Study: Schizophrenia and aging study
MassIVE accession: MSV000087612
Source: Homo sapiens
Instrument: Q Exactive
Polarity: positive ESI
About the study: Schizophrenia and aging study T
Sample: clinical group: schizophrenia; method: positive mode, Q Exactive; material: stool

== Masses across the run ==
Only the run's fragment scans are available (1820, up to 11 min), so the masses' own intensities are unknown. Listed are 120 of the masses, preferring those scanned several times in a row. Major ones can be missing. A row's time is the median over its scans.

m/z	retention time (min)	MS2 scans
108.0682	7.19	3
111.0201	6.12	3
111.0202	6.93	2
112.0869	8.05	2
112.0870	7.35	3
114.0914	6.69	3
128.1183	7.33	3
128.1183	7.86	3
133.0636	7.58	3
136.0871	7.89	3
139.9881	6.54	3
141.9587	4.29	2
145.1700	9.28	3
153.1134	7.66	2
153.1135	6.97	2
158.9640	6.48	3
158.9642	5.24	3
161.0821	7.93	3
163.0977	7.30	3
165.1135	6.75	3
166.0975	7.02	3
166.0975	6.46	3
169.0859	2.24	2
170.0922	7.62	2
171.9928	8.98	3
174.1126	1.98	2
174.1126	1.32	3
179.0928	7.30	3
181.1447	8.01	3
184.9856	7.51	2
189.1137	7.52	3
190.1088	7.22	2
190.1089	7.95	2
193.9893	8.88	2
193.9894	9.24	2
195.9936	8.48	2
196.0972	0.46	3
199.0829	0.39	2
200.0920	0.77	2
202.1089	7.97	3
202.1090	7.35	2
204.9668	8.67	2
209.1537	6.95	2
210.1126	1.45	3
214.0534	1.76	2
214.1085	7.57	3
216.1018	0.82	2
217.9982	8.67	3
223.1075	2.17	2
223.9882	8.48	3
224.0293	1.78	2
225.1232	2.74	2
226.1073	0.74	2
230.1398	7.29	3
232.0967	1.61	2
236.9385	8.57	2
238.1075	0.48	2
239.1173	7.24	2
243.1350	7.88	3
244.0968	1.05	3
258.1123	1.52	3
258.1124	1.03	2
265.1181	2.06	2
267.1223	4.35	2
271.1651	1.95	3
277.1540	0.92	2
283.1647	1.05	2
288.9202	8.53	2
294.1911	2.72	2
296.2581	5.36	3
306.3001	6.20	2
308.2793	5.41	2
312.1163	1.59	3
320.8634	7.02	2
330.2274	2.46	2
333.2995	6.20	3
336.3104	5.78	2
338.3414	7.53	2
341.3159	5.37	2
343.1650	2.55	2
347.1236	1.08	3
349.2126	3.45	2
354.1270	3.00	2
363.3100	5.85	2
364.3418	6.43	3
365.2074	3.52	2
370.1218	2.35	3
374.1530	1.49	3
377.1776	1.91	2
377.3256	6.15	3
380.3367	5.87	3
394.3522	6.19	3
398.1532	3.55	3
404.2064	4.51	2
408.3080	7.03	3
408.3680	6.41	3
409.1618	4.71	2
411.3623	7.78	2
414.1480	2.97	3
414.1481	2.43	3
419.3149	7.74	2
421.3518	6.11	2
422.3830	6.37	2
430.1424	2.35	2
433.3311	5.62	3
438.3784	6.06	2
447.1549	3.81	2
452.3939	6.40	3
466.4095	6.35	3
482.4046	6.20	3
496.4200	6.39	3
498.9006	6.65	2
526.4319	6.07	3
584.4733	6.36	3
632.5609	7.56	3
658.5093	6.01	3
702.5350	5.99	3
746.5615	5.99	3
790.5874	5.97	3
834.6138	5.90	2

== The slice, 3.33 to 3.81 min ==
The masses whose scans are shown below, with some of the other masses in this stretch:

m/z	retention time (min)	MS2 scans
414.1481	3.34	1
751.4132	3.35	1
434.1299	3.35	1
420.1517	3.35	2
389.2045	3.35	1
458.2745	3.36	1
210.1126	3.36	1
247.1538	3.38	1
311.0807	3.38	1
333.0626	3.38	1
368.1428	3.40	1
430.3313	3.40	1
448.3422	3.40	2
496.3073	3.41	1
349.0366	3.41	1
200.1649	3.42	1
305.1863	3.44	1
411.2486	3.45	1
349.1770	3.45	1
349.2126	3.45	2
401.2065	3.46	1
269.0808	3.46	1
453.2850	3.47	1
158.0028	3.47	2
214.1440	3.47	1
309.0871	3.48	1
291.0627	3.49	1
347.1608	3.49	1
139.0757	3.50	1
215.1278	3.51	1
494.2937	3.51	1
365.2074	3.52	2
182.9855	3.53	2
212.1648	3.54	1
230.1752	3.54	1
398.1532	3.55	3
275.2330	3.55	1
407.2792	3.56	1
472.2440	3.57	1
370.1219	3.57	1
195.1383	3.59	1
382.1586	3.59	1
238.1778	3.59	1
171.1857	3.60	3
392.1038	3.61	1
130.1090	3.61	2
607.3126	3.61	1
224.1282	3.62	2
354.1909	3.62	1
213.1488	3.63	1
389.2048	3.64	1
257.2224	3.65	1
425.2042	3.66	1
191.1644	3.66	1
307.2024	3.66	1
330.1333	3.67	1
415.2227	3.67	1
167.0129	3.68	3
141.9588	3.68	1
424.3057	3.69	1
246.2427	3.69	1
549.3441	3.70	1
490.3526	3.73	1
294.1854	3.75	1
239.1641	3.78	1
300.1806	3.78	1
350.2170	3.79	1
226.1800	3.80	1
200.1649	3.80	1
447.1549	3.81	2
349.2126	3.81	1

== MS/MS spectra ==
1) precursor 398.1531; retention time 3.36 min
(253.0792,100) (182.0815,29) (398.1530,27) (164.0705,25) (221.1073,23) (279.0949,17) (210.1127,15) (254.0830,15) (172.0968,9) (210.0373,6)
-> [M+H]+ of C21H23N3O3S; best candidate, uncertain: O=C(O)COCCN1CCN(C2=Nc3ccccc3Sc3ccccc32)CC1. Estimated probability 0.70. Class: Benzothiazepines.
Peaks:
- 398.1530 precursor
- 279.0949 C17H15N2S+
- 253.0792 C15H13N2S+
- 221.1073 C15H13N2+
- 210.1127 C11H16NO3+
- 210.0373 C13H8NS+
- 182.0815 C9H12NO3+
- 172.0968 C8H14NO3+
- 164.0705 C9H10NO2+
Chance of each structure for C21H23N3O3S [M+H]+:
- O=C(O)COCCN1CCN(C2=Nc3ccccc3Sc3ccccc32)CC1: 0.70
- something else: 0.30

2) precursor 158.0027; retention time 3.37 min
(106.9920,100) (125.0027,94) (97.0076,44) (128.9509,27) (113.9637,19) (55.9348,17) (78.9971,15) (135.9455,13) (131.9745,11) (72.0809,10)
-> No confident formula. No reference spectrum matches.

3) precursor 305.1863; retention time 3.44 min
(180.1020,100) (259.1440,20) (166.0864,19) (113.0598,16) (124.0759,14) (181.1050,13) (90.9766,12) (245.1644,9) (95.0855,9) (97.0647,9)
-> Neutral losses: C2H6O to 259.1440. Low-mass fragments fit 166.0864 C9H12NO2+, 124.0759 C7H10NO+, 113.0598 C6H9O2+, 97.0647 C6H9O+, 95.0855 C7H11+. Ranked ion formulas (unconfirmed): C17H25N2O3+, score 0.15. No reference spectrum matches.

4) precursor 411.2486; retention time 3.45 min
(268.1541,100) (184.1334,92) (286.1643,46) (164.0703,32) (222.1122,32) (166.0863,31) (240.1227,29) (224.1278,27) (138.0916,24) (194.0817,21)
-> Ion formula probably C21H35N2O6+. Estimated probability 0.59.
Peaks:
- 286.1643 C14H24NO5+
- 268.1541 C14H22NO4+
- 240.1227 C12H18NO4+
- 224.1278 C12H18NO3+
- 222.1122 C12H16NO3+
- 194.0817 C10H12NO3+
- 184.1334 C10H18NO2+
- 166.0863 C9H12NO2+
- 164.0703 C9H10NO2+
- 138.0916 C8H12NO+

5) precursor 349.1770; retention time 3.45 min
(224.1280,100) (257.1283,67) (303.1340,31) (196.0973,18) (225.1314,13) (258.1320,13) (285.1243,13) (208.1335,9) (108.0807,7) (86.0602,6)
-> Ion formula probably C18H25N2O5+. A better scan would help confirm this. Estimated probability 0.64.
Peaks:
- 303.1340 C16H19N2O4+ loss of C2H6O
- 285.1243 C16H17N2O3+
- 257.1283 C15H17N2O2+ loss of C3H8O3
- 224.1280 C12H18NO3+
- 208.1335 C12H18NO2+
- 196.0973 C10H14NO3+
- 108.0807 C7H10N+
- 86.0602 C4H8NO+

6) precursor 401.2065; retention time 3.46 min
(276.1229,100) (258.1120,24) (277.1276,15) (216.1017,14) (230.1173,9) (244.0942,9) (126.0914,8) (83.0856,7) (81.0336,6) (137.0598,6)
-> The ion is C22H29N2O5+. A better scan would help confirm this. Estimated probability 0.91.
Peaks:
- 276.1229 C15H18NO4+
- 258.1120 C15H16NO3+
- 230.1173 C14H16NO2+
- 216.1017 C13H14NO2+
- 137.0598 C8H9O2+
- 126.0914 C7H12NO+
- 83.0856 C6H11+
- 81.0336 C5H5O+

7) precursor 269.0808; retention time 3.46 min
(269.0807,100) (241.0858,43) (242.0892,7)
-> The ion is C16H13O4+. Estimated probability 0.96.
Peaks:
- 269.0807 precursor
- 241.0858 C15H13O3+ loss of CO
Chance of each structure for C16H12O4 [M+H]+:
- Cc1coc2c1C(=O)C(=O)c1c-2ccc2c1COCC2: 0.04
- 3,6-dihydroxy-1,7-dimethylphenanthrene-9,10-dione, Cc1cc2c(cc1O)-c1cc(O)cc(C)c1C(=O)C2=O: 0.03
- COc1c2cccc(C)c2c(C=O)c2c(C=O)coc12: 0.03
- something else: 0.90

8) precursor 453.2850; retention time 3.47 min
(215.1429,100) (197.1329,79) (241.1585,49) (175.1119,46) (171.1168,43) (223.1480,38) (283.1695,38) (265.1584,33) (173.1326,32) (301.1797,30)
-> Ion C25H41O7+, likely [M+H]+ of C25H40O7; structure open. Estimated probability 0.97.
Peaks:
- 241.1585 C17H21O+
- 223.1480 C17H19+
- 215.1429 C15H19O+
- 197.1329 C15H17+
- 175.1119 C12H15O+
- 173.1326 C13H17+
- 171.1168 C13H15+
Chance of each structure for C25H40O7 [M+H]+:
- CCC(C)(C)C(=O)OC1CC(C)C(O)C2=CC(O)C(C)C(CCC3CC(O)CC(=O)O3)C21: 0.09
- CCC(C)(C)C(=O)OC1CC(CO)C=C2C=CC(C)C(CCC(O)CC(O)CC(=O)O)C21: 0.07
- something else: 0.84

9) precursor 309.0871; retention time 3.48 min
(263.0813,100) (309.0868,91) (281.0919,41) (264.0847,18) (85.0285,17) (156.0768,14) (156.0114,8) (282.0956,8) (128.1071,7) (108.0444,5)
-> Likely Flazin, O=C(O)c1cc2c([nH]c3ccccc32)c(-c2ccc(CO)o2)n1 (C17H12N2O4, [M+H]+). Estimated probability 0.77. Class: Harmala alkaloids.
Peaks:
- 309.0868 precursor
- 281.0919 C16H13N2O3+ loss of CO
- 263.0813 C16H11N2O2+ loss of CH2O2
- 108.0444 C6H6NO+
- 85.0285 C4H5O2+
Chance of each structure for C17H12N2O4 [M+H]+:
- Flazin, O=C(O)c1cc2c([nH]c3ccccc32)c(-c2ccc(CO)o2)n1: 0.77
- something else: 0.23

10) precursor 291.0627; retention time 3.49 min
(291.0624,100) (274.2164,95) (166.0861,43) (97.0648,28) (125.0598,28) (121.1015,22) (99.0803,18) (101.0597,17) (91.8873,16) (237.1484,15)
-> Ion formula probably C13H16KO5+. This ion alone may not settle the call.

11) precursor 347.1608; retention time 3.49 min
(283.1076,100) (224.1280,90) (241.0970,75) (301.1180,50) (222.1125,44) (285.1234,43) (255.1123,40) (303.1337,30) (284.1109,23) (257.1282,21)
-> Ion formula probably C18H23N2O5+. Estimated probability 0.60.
Peaks:
- 303.1337 C16H19N2O4+ loss of C2H4O
- 301.1180 C16H17N2O4+ loss of C2H6O
- 285.1234 C16H17N2O3+ loss of C2H6O2
- 283.1076 C16H15N2O3+
- 257.1282 C15H17N2O2+ loss of C3H6O3
- 255.1123 C15H15N2O2+ loss of C3H8O3
- 241.0970 C14H13N2O2+
- 224.1280 C12H18NO3+
- 222.1125 C12H16NO3+

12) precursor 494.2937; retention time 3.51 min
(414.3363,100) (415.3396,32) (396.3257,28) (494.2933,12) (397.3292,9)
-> Ion C27H44NO5S+, likely [M+H]+ of C27H43NO5S; structure open. Estimated probability 0.81.
Peaks:
- 494.2933 precursor
- 414.3363 C27H44NO2+ loss of SO3
- 396.3257 C27H42NO+ loss of H2O4S

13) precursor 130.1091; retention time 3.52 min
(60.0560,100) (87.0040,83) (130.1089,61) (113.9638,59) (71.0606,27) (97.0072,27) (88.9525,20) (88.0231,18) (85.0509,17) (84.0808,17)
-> Ion C4H12N5+, likely [M+H]+ of C4H11N5; structure open.

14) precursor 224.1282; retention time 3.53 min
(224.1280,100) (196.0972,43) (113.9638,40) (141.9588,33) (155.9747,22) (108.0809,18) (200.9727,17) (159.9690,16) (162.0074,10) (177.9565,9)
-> Ion formula probably C12H18NO3+.

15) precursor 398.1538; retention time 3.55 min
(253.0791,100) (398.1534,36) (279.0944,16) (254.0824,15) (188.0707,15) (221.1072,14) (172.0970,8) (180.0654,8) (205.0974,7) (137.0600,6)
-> Ion formula probably C21H24N3O3S+. Estimated probability 0.58.
Peaks:
- 398.1534 precursor
- 279.0944 C17H15N2S+
- 253.0791 C15H13N2S+
- 221.1072 C15H13N2+
- 205.0974 C11H13N2O2+
- 188.0707 C11H10NO2+
- 180.0654 C9H10NO3+
- 172.0970 C8H14NO3+
- 137.0600 C8H9O2+
Chance of each structure for C21H23N3O3S [M+H]+:
- O=C(O)COCCN1CCN(C2=Nc3ccccc3Sc3ccccc32)CC1: 0.21
- O=COCOCCN1CCN(C2=Nc3ccccc3Sc3ccccc32)CC1: 0.05
- something else: 0.74

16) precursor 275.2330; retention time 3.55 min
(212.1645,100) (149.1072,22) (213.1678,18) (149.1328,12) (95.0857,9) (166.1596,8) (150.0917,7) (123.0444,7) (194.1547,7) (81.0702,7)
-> Ion formula probably C14H31N2O3+. A better scan would help confirm this. Estimated probability 0.79.
Peaks:
- 212.1645 C12H22NO2+
- 194.1547 C12H20NO+
- 166.1596 C11H20N+
- 150.0917 C9H12NO+
- 149.1328 C11H17+
- 149.1072 C9H13N2+
- 123.0444 C7H7O2+
- 95.0857 C7H11+
- 81.0702 C6H9+

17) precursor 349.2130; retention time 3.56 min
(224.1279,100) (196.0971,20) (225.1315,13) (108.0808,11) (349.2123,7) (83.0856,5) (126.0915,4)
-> Low-mass fragments fit 108.0808 C7H10N+, 83.0856 C6H11+. Ranked ion formulas (unconfirmed): C19H29N2O4+, score 0.28. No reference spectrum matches.

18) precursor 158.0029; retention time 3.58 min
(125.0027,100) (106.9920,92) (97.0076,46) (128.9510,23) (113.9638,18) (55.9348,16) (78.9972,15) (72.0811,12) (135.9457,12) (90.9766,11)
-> No confident formula. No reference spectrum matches.

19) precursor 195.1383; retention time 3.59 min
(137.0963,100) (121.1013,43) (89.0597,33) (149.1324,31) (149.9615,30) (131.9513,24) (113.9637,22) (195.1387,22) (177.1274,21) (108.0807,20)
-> Ion C12H19O2+, likely [M+H]+ of C12H18O2; structure open. Estimated probability 0.82.
Peaks:
- 195.1387 precursor
- 177.1274 C12H17O+ loss of H2O
- 149.1324 C11H17+ loss of CH2O2
- 137.0963 C9H13O+ loss of C3H6O
- 121.1013 C9H13+ loss of C3H6O2

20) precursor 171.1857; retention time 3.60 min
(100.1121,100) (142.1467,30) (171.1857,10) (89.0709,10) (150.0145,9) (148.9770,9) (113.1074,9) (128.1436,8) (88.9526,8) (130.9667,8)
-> Ion C10H23N2+, likely [M+H]+ of C10H22N2; structure open. Estimated probability 0.87.
Peaks:
- 171.1857 precursor
- 128.1436 C8H18N+ loss of C2H5N
- 113.1074 C6H13N2+ loss of C4H10
- 100.1121 C6H14N+ loss of C4H9N
Chance of each structure for C10H22N2 [M+H]+:
- N,N,N',N'-tetraethylethene-1,2-diamine, CCN(C=CN(CC)CC)CC: 0.17
- something else: 0.83

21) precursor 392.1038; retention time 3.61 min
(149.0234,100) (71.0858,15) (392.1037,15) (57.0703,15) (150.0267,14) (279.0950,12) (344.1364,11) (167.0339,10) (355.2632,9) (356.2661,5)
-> Ion C19H19N3NaO3S+, likely [M+Na]+ of C19H19N3O3S; structure open. This ion alone may not settle the call. Estimated probability 0.84.
Peaks:
- 392.1037 precursor
- 344.1364 C19H19N3NaO2+ loss of OS
- 279.0950 C17H15N2S+
- 149.0234 C8H5O3+
- 71.0858 C5H11+
- 57.0703 C4H9+

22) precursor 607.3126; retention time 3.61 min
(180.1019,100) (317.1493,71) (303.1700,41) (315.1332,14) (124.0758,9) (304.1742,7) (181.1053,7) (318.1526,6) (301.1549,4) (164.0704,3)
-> Ion formula probably C33H43N4O7+. Estimated probability 0.89. Class: Tetrapyrroles and derivatives.
Peaks:
- 317.1493 C17H21N2O4+
- 315.1332 C17H19N2O4+
- 303.1700 C17H23N2O3+
- 180.1019 C10H14NO2+
- 124.0758 C7H10NO+

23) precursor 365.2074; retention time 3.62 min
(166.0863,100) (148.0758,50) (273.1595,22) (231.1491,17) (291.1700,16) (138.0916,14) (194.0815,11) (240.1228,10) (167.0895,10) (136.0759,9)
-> Ion formula probably C19H29N2O5+. Estimated probability 0.75.
Peaks:
- 291.1700 C16H23N2O3+ loss of C3H6O2
- 273.1595 C16H21N2O2+ loss of C3H8O3
- 240.1228 C12H18NO4+
- 231.1491 C14H19N2O+
- 194.0815 C10H12NO3+
- 166.0863 C9H12NO2+
- 148.0758 C9H10NO+
- 138.0916 C8H12NO+
- 136.0759 C8H10NO+

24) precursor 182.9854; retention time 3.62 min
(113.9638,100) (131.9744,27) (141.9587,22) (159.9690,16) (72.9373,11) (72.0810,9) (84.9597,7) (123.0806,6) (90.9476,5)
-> Likely inorganic or metal-containing ion. Estimated probability 0.80.

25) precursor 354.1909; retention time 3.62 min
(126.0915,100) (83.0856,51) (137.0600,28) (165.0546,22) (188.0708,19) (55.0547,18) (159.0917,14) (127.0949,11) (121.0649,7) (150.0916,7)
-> Ion formula probably C18H28NO6+. Estimated probability 0.51.
Peaks:
- 188.0708 C11H10NO2+
- 165.0546 C9H9O3+
- 150.0916 C9H12NO+
- 137.0600 C8H9O2+
- 126.0915 C7H12NO+
- 121.0649 C8H9O+
- 83.0856 C6H11+
- 55.0547 C4H7+

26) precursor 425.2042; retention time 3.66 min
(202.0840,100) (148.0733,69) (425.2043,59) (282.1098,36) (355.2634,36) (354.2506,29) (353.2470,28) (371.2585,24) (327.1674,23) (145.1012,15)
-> Ion formula probably C22H30N2NaO5+. This ion alone may not settle the call. Estimated probability 0.77.
Peaks:
- 425.2043 precursor
- 327.1674 C17H24N2NaO3+ loss of C5H6O2
- 282.1098 C15H17NNaO3+
- 202.0840 C10H13NNaO2+
- 148.0733 C7H11NNaO+
- 145.1012 C11H13+

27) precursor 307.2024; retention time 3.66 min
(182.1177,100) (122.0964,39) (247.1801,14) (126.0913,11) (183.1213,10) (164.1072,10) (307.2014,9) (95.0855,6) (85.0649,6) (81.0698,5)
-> Ion formula probably C17H27N2O3+. Estimated probability 0.51.
Peaks:
- 307.2014 precursor
- 247.1801 C15H23N2O+ loss of C2H4O2
- 182.1177 C10H16NO2+
- 164.1072 C10H14NO+
- 126.0913 C7H12NO+
- 122.0964 C8H12N+
- 95.0855 C7H11+
- 85.0649 C5H9O+
- 81.0698 C6H9+

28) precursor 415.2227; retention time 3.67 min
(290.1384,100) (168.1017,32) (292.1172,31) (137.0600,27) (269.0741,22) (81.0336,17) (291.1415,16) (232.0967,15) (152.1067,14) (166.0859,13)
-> Ion formula probably C23H31N2O5+. Estimated probability 0.59.
Peaks:
- 292.1172 C15H18NO5+
- 290.1384 C16H20NO4+
- 232.0967 C13H14NO3+
- 168.1017 C9H14NO2+
- 166.0859 C9H12NO2+
- 152.1067 C9H14NO+
- 137.0600 C8H9O2+
- 81.0336 C5H5O+
Chance of each structure for C23H27NO5 [M+NH4]+:
- COc1ccccc1C1C(C(=O)OCC2CCCO2)=C(C)NC2=C1C(=O)CCC2: 0.14
- COc1cccc(C2C(C(=O)OCC3CCCO3)=C(C)NC3=C2C(=O)CCC3)c1: 0.05
- something else: 0.81

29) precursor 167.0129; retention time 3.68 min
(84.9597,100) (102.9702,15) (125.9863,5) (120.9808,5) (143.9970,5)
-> Likely inorganic or metal-containing ion. Estimated probability 0.80.

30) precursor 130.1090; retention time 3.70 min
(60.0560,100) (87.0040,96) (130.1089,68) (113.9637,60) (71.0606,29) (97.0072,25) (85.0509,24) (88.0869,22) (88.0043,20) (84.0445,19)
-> Ion C4H12N5+, likely [M+H]+ of C4H11N5; structure open. Some main peaks are unassigned, so the spectrum may be mixed.

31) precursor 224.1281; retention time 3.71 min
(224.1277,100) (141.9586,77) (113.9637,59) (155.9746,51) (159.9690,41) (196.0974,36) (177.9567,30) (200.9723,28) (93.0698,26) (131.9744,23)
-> Ion formula probably C12H18NO3+. The call may need more than this one scan. Some main peaks are unassigned, so the spectrum may be mixed.

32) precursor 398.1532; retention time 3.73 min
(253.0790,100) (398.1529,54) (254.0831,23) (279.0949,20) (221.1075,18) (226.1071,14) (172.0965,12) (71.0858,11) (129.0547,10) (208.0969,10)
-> [M+H]+ of C21H23N3O3S; best candidate, uncertain: O=C(O)COCCN1CCN(C2=Nc3ccccc3Sc3ccccc32)CC1. Estimated probability 0.65. Class: Benzothiazepines.
Peaks:
- 398.1529 precursor
- 279.0949 C17H15N2S+
- 253.0790 C15H13N2S+
- 221.1075 C15H13N2+
- 208.0969 C11H14NO3+
- 172.0965 C8H14NO3+
- 129.0547 C6H9O3+
- 71.0858 C5H11+
Chance of each structure for C21H23N3O3S [M+H]+:
- O=C(O)COCCN1CCN(C2=Nc3ccccc3Sc3ccccc32)CC1: 0.65
- O=COCOCCN1CCN(C2=Nc3ccccc3Sc3ccccc32)CC1: 0.06
- something else: 0.29

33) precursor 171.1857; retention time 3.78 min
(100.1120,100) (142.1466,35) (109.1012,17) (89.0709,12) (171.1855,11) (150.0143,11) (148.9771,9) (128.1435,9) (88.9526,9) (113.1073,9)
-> Ion C10H23N2+, likely [M+H]+ of C10H22N2; structure open. Estimated probability 0.85.
Peaks:
- 171.1855 precursor
- 128.1435 C8H18N+ loss of C2H5N
- 113.1073 C6H13N2+ loss of C4H10
- 100.1120 C6H14N+ loss of C4H9N

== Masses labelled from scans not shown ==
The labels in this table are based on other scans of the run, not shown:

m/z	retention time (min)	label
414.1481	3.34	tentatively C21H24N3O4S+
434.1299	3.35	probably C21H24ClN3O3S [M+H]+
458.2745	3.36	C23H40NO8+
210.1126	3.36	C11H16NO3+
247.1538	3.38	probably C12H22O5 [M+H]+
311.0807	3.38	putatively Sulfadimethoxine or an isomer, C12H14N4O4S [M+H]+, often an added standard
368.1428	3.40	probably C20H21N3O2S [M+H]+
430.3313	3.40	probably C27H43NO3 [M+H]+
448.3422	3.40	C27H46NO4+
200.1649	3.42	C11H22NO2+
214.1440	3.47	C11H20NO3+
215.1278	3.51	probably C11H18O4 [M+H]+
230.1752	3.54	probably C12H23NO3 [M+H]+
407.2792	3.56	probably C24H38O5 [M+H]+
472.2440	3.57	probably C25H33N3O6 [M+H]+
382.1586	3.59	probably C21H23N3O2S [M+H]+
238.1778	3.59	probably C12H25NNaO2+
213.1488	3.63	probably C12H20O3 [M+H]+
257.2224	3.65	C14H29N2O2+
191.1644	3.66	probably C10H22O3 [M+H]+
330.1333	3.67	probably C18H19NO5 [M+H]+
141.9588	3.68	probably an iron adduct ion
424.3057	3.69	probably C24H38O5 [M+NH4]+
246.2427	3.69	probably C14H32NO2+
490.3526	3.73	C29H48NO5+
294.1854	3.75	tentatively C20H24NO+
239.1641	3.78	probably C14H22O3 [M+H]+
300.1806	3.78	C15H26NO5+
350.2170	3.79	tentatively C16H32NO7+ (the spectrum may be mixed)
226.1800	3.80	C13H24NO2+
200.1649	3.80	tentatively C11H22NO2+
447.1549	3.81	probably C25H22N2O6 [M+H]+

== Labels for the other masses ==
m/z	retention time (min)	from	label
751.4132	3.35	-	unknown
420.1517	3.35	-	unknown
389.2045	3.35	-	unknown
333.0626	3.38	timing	probably [M+Na]+ of the molecule that gives 311.0807 (putatively Sulfadimethoxine or an isomer), often an added standard
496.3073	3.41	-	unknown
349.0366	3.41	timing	probably [M+K]+ of the molecule that gives 311.0807 (putatively Sulfadimethoxine or an isomer), often an added standard
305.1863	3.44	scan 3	unknown
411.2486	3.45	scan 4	tentatively C21H35N2O6+
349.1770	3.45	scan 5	tentatively C18H25N2O5+
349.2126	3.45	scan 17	unknown
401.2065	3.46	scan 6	probably C22H29N2O5+
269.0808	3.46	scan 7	C16H13O4+
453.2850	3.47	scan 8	probably C25H40O7 [M+H]+
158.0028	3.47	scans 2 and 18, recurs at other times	unknown (perhaps background, or a peak's tail)
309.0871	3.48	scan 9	likely Flazin, C17H12N2O4 [M+H]+
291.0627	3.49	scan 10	tentatively C13H16KO5+
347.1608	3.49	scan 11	tentatively C18H23N2O5+
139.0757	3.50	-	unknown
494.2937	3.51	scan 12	probably C27H43NO5S [M+H]+
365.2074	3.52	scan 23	tentatively C19H29N2O5+
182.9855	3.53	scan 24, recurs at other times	probably an inorganic or metal-containing ion (perhaps background, or a peak's tail)
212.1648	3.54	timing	probably [M+H-H2O]+ of the molecule that gives 230.1752 (C12H23NO3)
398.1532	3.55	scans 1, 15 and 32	tentatively O=C(O)COCCN1CCN(C2=Nc3ccccc3Sc3ccccc32)CC1, C21H23N3O3S [M+H]+
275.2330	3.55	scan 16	tentatively C14H31N2O3+
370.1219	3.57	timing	probably [M+H]+ of the molecule that gives 392.1038 (C19H19N3O3S)
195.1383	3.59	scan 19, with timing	probably [M+H-H2O]+ of the molecule that gives 213.1488 (C12H20O3)
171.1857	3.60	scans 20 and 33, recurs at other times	probably C10H22N2 [M+H]+ (perhaps background, or a peak's tail)
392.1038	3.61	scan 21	probably C19H19N3O3S [M+Na]+
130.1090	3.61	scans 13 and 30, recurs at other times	probably C4H11N5 [M+H]+ (perhaps background, or a peak's tail)
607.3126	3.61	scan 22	tentatively C33H43N4O7+
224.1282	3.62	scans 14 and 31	tentatively C12H18NO3+
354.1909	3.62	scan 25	tentatively C18H28NO6+
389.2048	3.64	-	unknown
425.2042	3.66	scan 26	tentatively C22H30N2NaO5+
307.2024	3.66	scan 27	tentatively C17H27N2O3+
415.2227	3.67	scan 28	tentatively C23H31N2O5+
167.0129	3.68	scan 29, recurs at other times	probably an inorganic or metal-containing ion (perhaps background, or a peak's tail)
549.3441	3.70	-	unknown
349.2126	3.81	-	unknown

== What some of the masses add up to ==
- At 3.38 min, 3 masses probably come from one molecule, putatively Sulfadimethoxine or an isomer (C12H14N4O4S), often an added standard: 311.0807 [M+H]+, 333.0626 [M+Na]+ and 349.0366 [M+K]+.
- At 3.54 min, 2 masses probably come from one molecule, C12H23NO3: 230.1752 [M+H]+ and 212.1648 [M+H-H2O]+.
- At 3.61 min, 2 masses probably come from one molecule, C19H19N3O3S: 392.1038 [M+Na]+ and 370.1219 [M+H]+.
- At 3.63 min, 2 masses probably come from one molecule, C12H20O3: 213.1488 [M+H]+ and 195.1383 [M+H-H2O]+.